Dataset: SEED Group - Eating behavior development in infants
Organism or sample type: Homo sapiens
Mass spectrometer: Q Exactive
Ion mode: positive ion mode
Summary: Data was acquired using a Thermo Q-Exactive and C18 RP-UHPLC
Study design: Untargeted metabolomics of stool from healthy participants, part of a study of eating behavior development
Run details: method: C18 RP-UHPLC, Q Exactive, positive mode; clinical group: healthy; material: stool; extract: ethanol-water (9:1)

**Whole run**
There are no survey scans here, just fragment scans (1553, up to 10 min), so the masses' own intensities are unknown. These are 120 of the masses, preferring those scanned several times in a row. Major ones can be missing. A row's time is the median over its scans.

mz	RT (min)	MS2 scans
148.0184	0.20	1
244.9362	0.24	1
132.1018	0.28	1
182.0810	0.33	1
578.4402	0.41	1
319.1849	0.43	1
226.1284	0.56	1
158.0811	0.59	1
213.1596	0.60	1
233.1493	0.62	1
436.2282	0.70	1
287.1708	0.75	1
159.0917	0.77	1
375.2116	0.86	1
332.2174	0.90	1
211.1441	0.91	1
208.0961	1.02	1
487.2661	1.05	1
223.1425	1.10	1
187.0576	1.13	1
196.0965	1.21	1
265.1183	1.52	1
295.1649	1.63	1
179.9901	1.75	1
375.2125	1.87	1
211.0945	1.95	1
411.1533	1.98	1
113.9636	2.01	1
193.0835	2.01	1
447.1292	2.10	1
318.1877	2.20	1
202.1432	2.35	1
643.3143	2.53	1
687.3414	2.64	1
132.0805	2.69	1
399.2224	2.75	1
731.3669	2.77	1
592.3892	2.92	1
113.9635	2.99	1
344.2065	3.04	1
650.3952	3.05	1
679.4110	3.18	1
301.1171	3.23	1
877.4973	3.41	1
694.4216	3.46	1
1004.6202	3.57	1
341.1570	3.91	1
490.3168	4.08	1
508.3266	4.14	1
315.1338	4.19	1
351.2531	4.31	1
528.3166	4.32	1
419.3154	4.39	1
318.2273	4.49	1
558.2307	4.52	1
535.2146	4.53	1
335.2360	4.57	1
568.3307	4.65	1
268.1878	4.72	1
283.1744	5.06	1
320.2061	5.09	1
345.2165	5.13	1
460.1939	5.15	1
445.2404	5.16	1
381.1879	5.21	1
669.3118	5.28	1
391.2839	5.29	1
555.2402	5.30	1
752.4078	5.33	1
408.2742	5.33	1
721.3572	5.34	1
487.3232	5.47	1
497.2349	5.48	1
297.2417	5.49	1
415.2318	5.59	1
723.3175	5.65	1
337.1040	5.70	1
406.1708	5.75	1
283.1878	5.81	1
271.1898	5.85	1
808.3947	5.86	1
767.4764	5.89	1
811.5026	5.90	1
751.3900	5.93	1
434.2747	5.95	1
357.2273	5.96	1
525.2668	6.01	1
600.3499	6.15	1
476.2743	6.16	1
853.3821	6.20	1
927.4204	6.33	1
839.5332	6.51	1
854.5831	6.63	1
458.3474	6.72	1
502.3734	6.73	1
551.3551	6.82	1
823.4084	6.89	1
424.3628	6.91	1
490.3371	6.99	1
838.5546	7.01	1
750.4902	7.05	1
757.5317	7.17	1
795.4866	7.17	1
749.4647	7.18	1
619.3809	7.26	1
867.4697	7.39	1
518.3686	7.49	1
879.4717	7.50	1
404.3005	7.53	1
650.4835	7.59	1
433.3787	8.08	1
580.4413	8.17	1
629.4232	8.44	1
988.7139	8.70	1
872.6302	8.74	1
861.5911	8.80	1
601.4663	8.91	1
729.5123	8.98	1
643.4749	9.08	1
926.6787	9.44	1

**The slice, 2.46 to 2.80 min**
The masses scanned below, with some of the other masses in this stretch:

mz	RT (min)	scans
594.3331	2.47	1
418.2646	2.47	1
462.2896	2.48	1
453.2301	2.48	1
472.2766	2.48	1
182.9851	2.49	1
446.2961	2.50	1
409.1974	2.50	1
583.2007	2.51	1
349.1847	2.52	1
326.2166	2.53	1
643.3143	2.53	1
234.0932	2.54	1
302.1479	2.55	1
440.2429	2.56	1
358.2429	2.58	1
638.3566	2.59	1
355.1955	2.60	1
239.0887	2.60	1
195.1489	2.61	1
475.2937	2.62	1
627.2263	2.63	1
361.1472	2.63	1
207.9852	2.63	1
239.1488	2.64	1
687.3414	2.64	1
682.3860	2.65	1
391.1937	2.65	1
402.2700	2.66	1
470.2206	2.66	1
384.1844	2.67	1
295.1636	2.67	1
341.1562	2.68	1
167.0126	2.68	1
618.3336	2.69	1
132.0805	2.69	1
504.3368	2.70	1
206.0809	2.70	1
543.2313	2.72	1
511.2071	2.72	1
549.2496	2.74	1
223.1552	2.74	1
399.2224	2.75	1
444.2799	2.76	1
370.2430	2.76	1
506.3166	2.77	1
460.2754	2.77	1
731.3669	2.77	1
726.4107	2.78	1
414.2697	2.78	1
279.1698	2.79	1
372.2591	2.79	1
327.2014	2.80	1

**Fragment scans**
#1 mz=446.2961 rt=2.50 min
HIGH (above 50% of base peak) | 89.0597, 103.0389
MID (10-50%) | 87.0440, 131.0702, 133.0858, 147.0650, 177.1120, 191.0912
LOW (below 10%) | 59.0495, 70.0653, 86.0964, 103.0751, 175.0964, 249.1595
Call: Ion C19H44NO10+, likely [M+NH4]+ of C19H40O10; structure open. Estimated probability 0.79. Class: Organooxygen compounds.
Fragment ions: 59.0495: C3H7O+; 87.0440: C4H7O2+; 89.0597: C4H9O2+; 103.0389: C4H7O3+; 103.0751: C5H11O2+; 131.0702: C6H11O3+; 147.0650: C6H11O4+; 175.0964: C8H15O4+; 177.1120: C8H17O4+; 191.0912: C8H15O5+

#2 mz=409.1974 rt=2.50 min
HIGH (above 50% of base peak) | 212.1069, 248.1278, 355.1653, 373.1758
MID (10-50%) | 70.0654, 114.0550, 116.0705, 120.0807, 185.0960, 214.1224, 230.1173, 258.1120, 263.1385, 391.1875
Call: Ion C20H29N2O7+, likely [M+H]+ of C20H28N2O7; structure open. Estimated probability 0.87. Class: Carboxylic acids and derivatives.
Fragment ions: 70.0654: C4H8N+; 114.0550: C5H8NO2+; 116.0705: C5H10NO2+; 120.0807: C8H10N+; 185.0960: C13H13O+; 212.1069: C14H14NO+; 214.1224: C14H16NO+; 230.1173: C14H16NO2+; 248.1278: C14H18NO3+; 258.1120: C15H16NO3+; 263.1385: C14H19N2O3+; 355.1653: C20H23N2O4+ loss of 3 H2O; 373.1758: C20H25N2O5+ loss of 2 H2O; 391.1875: C20H27N2O6+ loss of H2O

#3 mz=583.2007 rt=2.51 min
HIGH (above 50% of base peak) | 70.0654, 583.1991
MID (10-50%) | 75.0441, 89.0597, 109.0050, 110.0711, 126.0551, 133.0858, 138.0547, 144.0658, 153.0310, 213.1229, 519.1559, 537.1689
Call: Best ion formula, uncertain: C23H36KN4O11+. Another ion of the same compound would help confirm this. Estimated probability 0.66.
Fragment ions: 70.0654: C4H8N+; 75.0441: C3H7O2+; 89.0597: C4H9O2+; 109.0050: C4H6KO+; 110.0711: C5H8N3+; 126.0551: C6H8NO2+; 138.0547: C7H8NO2+; 144.0658: C6H10NO3+; 153.0310: C6H10KO2+; 213.1229: C10H17N2O3+; 583.1991: C23H36KN4O11+ precursor

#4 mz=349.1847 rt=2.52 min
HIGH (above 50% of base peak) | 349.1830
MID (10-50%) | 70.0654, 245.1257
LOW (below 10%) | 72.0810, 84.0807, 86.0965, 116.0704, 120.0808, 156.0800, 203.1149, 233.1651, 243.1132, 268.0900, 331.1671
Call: By mass alone: 120.0808 C8H10N+, 116.0704 C5H10NO2+, 86.0965 C5H12N+, 84.0807 C5H10N+, 72.0810 C4H10N+, 70.0654 C4H8N+. No confident formula. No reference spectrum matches.

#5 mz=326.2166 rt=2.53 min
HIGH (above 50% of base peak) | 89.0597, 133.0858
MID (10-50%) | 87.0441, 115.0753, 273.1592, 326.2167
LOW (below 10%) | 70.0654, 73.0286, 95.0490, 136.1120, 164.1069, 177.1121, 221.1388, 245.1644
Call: Ion C14H32NO7+, likely [M+NH4]+ of C14H28O7; structure open. Estimated probability 0.90.
Ranked candidates: 21-Crown-7, C1COCCOCCOCCOCCOCCOCCO1 as [M+NH4]+ (0.45); C=COCCOCCOCCOCCOCCOCCO as [M+NH4]+ (0.12); 2-methyl-1,3,6,9,12,15,18-heptaoxacycloicosane, CC1OCCOCCOCCOCCOCCOCCO1 as [M+NH4]+ (0.07); NCCOCCOCCOCCOCCOCCOCCO as [M+H]+ (0.03); something else (0.33)
Fragment ions: 73.0286: C3H5O2+; 87.0441: C4H7O2+; 89.0597: C4H9O2+; 115.0753: C6H11O2+; 164.1069: C10H14NO+; 177.1121: C8H17O4+; 326.2167: C14H32NO7+ precursor

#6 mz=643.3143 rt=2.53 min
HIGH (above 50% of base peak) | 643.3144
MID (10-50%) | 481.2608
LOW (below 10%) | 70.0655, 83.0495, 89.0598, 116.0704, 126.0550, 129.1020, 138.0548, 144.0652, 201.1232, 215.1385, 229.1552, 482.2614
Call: Precursor loses C6H10O5 to 481.2608. By mass alone: 144.0652 C6H10NO3+, 138.0548 C7H8NO2+, 129.1020 C6H13N2O+, 126.0550 C6H8NO2+, 116.0704 C5H10NO2+, 89.0598 C4H9O2+, 83.0495 C5H7O+, 70.0655 C4H8N+. No confident formula. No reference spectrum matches.

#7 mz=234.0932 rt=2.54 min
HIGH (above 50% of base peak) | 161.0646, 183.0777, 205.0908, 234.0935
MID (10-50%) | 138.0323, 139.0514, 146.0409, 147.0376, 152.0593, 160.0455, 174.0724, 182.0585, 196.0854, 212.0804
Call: Precursor loses C2H4O2 to 174.0724. No confident formula. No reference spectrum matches.

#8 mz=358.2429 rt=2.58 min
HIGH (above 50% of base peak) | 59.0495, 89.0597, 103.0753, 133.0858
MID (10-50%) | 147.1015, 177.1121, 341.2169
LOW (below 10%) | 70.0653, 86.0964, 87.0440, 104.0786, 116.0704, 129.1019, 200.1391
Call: [M+NH4]+ of C15H32O8, probably COCCOCCOCCOCCOCCOCCOCCO. Estimated probability 0.79. Class: Organooxygen compounds.
Ranked candidates for C15H32O8 [M+NH4]+: COCCOCCOCCOCCOCCOCCOCCO (0.79); something else (0.21)
Fragment ions: 59.0495: C3H7O+; 87.0440: C4H7O2+; 89.0597: C4H9O2+; 103.0753: C5H11O2+ from *CCOCCOC; 147.1015: C7H15O3+ from *CCOCCOCCOC; 177.1121: C8H17O4+; 341.2169: C15H33O8+ loss of NH3

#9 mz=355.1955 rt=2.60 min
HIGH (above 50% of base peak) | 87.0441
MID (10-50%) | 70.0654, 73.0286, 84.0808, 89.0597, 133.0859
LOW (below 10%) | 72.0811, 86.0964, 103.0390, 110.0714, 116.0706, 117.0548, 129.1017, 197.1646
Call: By mass alone: 116.0706 C5H10NO2+, 103.0390 C4H7O3+, 89.0597 C4H9O2+, 87.0441 C4H7O2+, 86.0964 C5H12N+, 84.0808 C5H10N+, 73.0286 C3H5O2+, 72.0811 C4H10N+, 70.0654 C4H8N+. No confident formula. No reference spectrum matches.

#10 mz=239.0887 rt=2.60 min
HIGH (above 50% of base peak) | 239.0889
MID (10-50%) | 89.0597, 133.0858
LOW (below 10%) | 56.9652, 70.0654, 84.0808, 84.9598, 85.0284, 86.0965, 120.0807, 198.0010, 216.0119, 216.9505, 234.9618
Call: By mass alone: 120.0807 C8H10N+, 89.0597 C4H9O2+, 86.0965 C5H12N+, 84.0808 C5H10N+, 70.0654 C4H8N+. No confident formula. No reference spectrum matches.

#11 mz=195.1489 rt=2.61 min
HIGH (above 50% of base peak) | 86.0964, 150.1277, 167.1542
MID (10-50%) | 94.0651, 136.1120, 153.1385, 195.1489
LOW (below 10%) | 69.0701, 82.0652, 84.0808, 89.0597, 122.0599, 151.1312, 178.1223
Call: The ion is C11H19N2O+. Estimated probability 0.97.
Fragment ions: 82.0652: C5H8N+; 84.0808: C5H10N+; 86.0964: C5H12N+; 94.0651: C6H8N+; 122.0599: C7H8NO+ loss of C4H11N; 136.1120: C9H14N+ loss of C2H5NO; 150.1277: C10H16N+ loss of CH3NO; 153.1385: C9H17N2+ loss of C2H2O; 167.1542: C10H19N2+ loss of CO; 178.1223: C11H16NO+ loss of NH3; 195.1489: C11H19N2O+ precursor

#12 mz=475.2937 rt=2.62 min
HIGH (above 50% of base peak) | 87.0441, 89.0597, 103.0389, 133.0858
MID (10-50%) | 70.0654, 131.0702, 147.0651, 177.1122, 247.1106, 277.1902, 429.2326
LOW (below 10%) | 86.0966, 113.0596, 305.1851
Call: Best ion formula, uncertain: C20H44NO11+. The selected precursor is its M+1 isotope peak. Estimated probability 0.82.

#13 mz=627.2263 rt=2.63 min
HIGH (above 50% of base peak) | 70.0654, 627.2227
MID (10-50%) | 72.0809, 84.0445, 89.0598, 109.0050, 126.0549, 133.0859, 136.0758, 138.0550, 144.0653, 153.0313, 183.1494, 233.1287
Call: By mass alone: 144.0653 C6H10NO3+, 138.0550 C7H8NO2+, 136.0758 C8H10NO+, 126.0549 C6H8NO2+, 89.0598 C4H9O2+, 84.0445 C4H6NO+, 72.0809 C4H10N+, 70.0654 C4H8N+. No confident formula. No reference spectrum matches.

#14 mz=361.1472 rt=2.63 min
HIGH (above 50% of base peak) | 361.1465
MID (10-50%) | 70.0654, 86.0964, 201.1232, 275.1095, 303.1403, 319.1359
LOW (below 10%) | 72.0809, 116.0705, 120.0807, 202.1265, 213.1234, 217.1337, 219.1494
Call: Precursor loses C2H2O to 319.1359. By mass alone: 120.0807 C8H10N+, 116.0705 C5H10NO2+, 86.0964 C5H12N+, 72.0809 C4H10N+, 70.0654 C4H8N+. No confident formula. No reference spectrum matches.

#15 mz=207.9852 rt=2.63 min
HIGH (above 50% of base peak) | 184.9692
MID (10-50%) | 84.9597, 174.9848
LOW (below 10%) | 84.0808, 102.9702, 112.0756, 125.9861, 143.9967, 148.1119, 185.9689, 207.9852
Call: Likely inorganic or metal-containing ion. Estimated probability 0.80.

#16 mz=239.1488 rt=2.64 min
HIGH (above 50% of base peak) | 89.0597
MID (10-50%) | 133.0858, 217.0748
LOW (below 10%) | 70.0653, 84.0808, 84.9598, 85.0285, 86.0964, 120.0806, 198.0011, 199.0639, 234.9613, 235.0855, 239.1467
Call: [M+H]+ of C10H22O6, probably pentaethylene glycol, OCCOCCOCCOCCOCCO. Estimated probability 0.82. Class: Organooxygen compounds.
Ranked candidates for C10H22O6 [M+H]+: pentaethylene glycol, OCCOCCOCCOCCOCCO (0.82); something else (0.18)
Fragment ions: 85.0285: C4H5O2+; 89.0597: C4H9O2+ from *CCOCCO; 239.1467: C10H23O6+ precursor

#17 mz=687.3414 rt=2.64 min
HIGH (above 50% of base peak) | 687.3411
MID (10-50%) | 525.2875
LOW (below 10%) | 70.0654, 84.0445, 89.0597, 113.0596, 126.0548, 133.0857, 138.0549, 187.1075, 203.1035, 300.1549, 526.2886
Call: Precursor loses C6H10O5 to 525.2875. By mass alone: 126.0548 C6H8NO2+, 113.0596 C6H9O2+, 89.0597 C4H9O2+, 70.0654 C4H8N+. No confident formula. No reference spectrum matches.

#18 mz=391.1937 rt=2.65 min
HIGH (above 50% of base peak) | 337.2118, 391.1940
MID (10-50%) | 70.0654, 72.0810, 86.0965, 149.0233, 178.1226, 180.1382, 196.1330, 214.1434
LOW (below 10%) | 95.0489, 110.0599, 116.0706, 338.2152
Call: By mass alone: 116.0706 C5H10NO2+, 110.0599 C6H8NO+, 95.0489 C6H7O+, 86.0965 C5H12N+, 72.0810 C4H10N+, 70.0654 C4H8N+. No confident formula. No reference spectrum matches.

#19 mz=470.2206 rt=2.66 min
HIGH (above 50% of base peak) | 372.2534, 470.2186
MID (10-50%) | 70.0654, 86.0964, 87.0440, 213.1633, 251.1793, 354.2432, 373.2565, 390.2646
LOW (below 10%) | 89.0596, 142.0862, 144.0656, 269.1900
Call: Best ion formula, uncertain: C23H36NO7S+. Estimated probability 0.69.
Fragment ions: 70.0654: C4H8N+; 86.0964: C5H12N+; 87.0440: C4H7O2+; 89.0596: C4H9O2+; 142.0862: C7H12NO2+; 144.0656: C6H10NO3+; 213.1633: C16H21+; 251.1793: C19H23+; 269.1900: C19H25O+; 372.2534: C23H34NO3+ loss of H2O4S; 390.2646: C23H36NO4+ loss of SO3; 470.2186: C23H36NO7S+ precursor

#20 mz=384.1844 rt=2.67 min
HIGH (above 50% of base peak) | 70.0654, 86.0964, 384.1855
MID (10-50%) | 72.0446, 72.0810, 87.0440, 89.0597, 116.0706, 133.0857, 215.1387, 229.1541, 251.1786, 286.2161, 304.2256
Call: Best ion formula, uncertain: C19H30NO5S+. A better scan would help confirm this. Estimated probability 0.64.
Fragment ions: 70.0654: C4H8N+; 72.0446: C3H6NO+; 72.0810: C4H10N+; 86.0964: C5H12N+; 87.0440: C4H7O2+; 116.0706: C5H10NO2+; 286.2161: C19H28NO+ loss of H2O4S; 384.1855: C19H30NO5S+ precursor

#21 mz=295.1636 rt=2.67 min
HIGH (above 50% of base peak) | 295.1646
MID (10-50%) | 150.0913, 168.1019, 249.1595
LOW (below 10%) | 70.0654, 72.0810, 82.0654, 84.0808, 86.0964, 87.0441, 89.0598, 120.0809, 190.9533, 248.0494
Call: Best ion formula, uncertain: C15H23N2O4+. A better scan would help confirm this. Estimated probability 0.85.
Fragment ions: 70.0654: C4H8N+; 72.0810: C4H10N+; 82.0654: C5H8N+; 84.0808: C5H10N+; 86.0964: C5H12N+; 87.0441: C4H7O2+; 120.0809: C8H10N+; 150.0913: C9H12NO+; 168.1019: C9H14NO2+; 249.1595: C14H21N2O2+ loss of CH2O2; 295.1646: C15H23N2O4+ precursor

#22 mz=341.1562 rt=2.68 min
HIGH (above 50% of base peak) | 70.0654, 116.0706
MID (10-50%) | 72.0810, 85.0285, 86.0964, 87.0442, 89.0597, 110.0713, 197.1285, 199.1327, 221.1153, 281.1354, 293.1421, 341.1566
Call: Precursor loses C2H4O2 to 281.1354. By mass alone: 116.0706 C5H10NO2+, 110.0713 C5H8N3+, 89.0597 C4H9O2+, 87.0442 C4H7O2+, 86.0964 C5H12N+, 85.0285 C4H5O2+, 72.0810 C4H10N+, 70.0654 C4H8N+. Tentative formulas, best first: C13H21N6O5+, score 0.25. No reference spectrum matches.

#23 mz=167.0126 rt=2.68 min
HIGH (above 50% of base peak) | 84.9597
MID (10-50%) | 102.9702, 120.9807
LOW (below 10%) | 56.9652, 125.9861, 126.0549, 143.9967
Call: Probably not a sample metabolite as such: calcium adduct ion, CaC5H7N2O2+. Estimated probability 0.89.

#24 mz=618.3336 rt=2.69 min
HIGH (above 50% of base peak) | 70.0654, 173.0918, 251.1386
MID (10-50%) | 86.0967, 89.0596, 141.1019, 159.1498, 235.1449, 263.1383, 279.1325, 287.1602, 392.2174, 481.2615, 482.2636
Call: Best ion formula, uncertain: C26H52NO15+. A better scan would help confirm this.

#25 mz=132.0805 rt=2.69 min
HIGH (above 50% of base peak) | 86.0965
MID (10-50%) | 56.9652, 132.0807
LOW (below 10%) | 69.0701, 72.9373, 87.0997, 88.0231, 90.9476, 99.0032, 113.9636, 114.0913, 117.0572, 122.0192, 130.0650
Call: The ion is C9H10N+. May be an in-source fragment. Some main peaks are unassigned, so the spectrum may be mixed.

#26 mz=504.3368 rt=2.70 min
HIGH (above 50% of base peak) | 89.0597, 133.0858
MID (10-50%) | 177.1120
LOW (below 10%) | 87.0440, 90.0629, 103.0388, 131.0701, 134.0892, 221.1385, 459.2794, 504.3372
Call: [M+NH4]+ of C22H46O11; best candidate, uncertain: CCOCCOCCOCCOCCOCCOCCOCCOCCOCCOCCO. Estimated probability 0.64. Class: Organooxygen compounds.
Ranked candidates for C22H46O11 [M+NH4]+: CCOCCOCCOCCOCCOCCOCCOCCOCCOCCOCCO (0.64); OCCOCCOCCOCCOCCCCOCCOCCOCCOCCOCCO (0.03); something else (0.33)
Fragment ions: 87.0440: C4H7O2+; 89.0597: C4H9O2+; 177.1120: C8H17O4+; 459.2794: C20H43O11+ loss of C2H7N; 504.3372: C22H50NO11+ precursor

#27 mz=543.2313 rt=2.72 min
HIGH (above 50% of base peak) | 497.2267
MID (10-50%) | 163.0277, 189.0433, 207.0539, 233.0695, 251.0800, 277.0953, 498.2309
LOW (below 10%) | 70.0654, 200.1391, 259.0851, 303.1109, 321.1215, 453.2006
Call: Best ion formula, uncertain: C26H36N2NaO9+. Another ion of the same compound would help confirm this. Estimated probability 0.71.
Fragment ions: 70.0654: C4H8N+; 189.0433: C11H6N2Na+; 233.0695: C13H10N2NaO+; 251.0800: C13H12N2NaO2+; 259.0851: C15H12N2NaO+; 277.0953: C15H14N2NaO2+; 303.1109: C17H16N2NaO2+; 321.1215: C17H18N2NaO3+; 497.2267: C25H34N2NaO7+ loss of CH2O2

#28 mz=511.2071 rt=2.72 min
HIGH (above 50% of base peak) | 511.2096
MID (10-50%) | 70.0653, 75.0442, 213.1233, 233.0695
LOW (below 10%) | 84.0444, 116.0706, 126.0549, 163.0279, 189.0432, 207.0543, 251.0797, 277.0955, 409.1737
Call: By mass alone: 126.0549 C6H8NO2+, 116.0706 C5H10NO2+, 84.0444 C4H6NO+, 75.0442 C3H7O2+, 70.0653 C4H8N+. No confident formula. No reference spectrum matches.

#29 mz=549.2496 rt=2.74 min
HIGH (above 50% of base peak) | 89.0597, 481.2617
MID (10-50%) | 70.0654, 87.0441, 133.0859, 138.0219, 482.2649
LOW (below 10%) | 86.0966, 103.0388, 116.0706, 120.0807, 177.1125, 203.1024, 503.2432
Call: By mass alone: 120.0807 C8H10N+, 116.0706 C5H10NO2+, 103.0388 C4H7O3+, 89.0597 C4H9O2+, 87.0441 C4H7O2+, 86.0966 C5H12N+, 70.0654 C4H8N+. No confident formula. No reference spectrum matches.

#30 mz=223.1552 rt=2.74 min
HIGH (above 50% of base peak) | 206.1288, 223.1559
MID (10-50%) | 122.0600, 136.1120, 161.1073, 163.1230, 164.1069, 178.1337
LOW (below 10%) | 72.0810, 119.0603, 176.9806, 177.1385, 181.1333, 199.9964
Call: Ion C11H19N4O+, likely [M+H]+ of C11H18N4O; structure open. Estimated probability 0.82.
Fragment ions: 72.0810: C4H10N+; 119.0603: C7H7N2+; 122.0600: C7H8NO+; 136.1120: C9H14N+ loss of C2H5N3O; 161.1073: C10H13N2+ loss of CH6N2O; 163.1230: C10H15N2+ loss of CH4N2O; 164.1069: C10H14NO+ loss of CH5N3; 178.1337: C10H16N3+ loss of CH3NO; 181.1333: C10H17N2O+ loss of CH2N2; 206.1288: C11H16N3O+ loss of NH3; 223.1559: C11H19N4O+ precursor

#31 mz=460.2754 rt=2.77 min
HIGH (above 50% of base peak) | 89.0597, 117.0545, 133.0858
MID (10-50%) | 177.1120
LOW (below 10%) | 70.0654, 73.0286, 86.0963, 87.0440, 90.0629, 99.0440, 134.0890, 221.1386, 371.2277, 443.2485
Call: [M+NH4]+ of C19H38O11, probably COC(=O)COCCOCCOCCOCCOCCOCCOCCOCCO. Estimated probability 0.72. Class: Carboxylic acids and derivatives.
Ranked candidates for C19H38O11 [M+NH4]+: COC(=O)COCCOCCOCCOCCOCCOCCOCCOCCO (0.72); O=C(O)CCOCCOCCOCCOCCOCCOCCOCCOCCO (0.05); something else (0.23)
Fragment ions: 73.0286: C3H5O2+; 87.0440: C4H7O2+; 89.0597: C4H9O2+ from *CCOCCO; 117.0545: C5H9O3+; 177.1120: C8H17O4+ from *CCOCCOCCOCCO; 371.2277: C16H35O9+ loss of C3H7NO2

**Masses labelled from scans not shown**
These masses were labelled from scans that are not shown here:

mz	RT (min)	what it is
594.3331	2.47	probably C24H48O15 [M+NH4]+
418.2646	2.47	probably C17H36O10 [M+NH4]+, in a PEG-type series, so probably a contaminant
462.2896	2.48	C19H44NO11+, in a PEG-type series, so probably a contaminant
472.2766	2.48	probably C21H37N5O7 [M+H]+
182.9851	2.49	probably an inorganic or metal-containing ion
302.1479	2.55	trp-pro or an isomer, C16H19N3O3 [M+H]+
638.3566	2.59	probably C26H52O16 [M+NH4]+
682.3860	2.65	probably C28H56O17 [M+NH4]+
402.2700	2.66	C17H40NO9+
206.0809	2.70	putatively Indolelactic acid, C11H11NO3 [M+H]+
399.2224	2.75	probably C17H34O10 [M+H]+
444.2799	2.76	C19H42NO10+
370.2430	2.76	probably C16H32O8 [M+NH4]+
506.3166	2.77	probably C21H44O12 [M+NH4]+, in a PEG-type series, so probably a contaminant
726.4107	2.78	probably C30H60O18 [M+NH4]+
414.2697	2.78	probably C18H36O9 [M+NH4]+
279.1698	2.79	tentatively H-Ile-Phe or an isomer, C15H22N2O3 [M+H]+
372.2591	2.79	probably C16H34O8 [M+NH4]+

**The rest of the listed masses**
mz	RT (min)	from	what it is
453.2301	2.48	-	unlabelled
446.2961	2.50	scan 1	probably C19H40O10 [M+NH4]+
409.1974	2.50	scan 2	probably C20H28N2O7 [M+H]+
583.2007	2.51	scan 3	tentatively C23H36KN4O11+
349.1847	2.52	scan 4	unlabelled
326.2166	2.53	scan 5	probably C14H28O7 [M+NH4]+
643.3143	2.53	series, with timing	probably [M+Na]+ of the molecule that gives 638.3566 (C26H52O16)
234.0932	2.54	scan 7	unlabelled
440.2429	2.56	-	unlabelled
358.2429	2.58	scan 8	likely COCCOCCOCCOCCOCCOCCOCCO, C15H32O8 [M+NH4]+, usually a lab contaminant
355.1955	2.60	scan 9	unlabelled
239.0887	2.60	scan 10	unlabelled
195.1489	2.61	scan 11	C11H19N2O+
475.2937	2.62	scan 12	perhaps an isotope peak of C20H44NO11+
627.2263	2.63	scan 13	unlabelled
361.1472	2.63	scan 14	unlabelled
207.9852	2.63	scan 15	probably an inorganic or metal-containing ion
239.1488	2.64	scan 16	likely pentaethylene glycol, C10H22O6 [M+H]+, usually a lab contaminant
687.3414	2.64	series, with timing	probably [M+Na]+ of the molecule that gives 682.3860 (C28H56O17)
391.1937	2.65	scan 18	unlabelled
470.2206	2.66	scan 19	tentatively C23H36NO7S+
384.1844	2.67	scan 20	tentatively C19H30NO5S+
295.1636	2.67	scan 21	tentatively C15H23N2O4+
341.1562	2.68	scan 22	unlabelled
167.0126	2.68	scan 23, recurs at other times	probably a calcium adduct ion (perhaps background, or a peak's tail)
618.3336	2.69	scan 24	tentatively C26H52NO15+
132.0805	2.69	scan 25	probably C9H10N+ (the spectrum may be mixed)
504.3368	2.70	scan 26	tentatively CCOCCOCCOCCOCCOCCOCCOCCOCCOCCOCCO, C22H46O11 [M+NH4]+, usually a lab contaminant
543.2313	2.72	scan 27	tentatively C26H36N2NaO9+
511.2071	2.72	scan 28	unlabelled
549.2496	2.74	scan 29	unlabelled
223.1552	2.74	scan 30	probably C11H18N4O [M+H]+
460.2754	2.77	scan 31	likely COC(=O)COCCOCCOCCOCCOCCOCCOCCOCCO, C19H38O11 [M+NH4]+, usually a lab contaminant
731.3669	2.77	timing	probably [M+Na]+ of the molecule that gives 726.4107 (C30H60O18)
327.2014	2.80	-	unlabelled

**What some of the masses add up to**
- At 2.59 min, 2 masses probably come from one molecule, C26H52O16: 638.3566 [M+NH4]+ and 643.3143 [M+Na]+.
- At 2.65 min, 2 masses probably come from one molecule, C28H56O17: 682.3860 [M+NH4]+ and 687.3414 [M+Na]+.
- At 2.78 min, 2 masses probably come from one molecule, C30H60O18: 726.4107 [M+NH4]+ and 731.3669 [M+Na]+.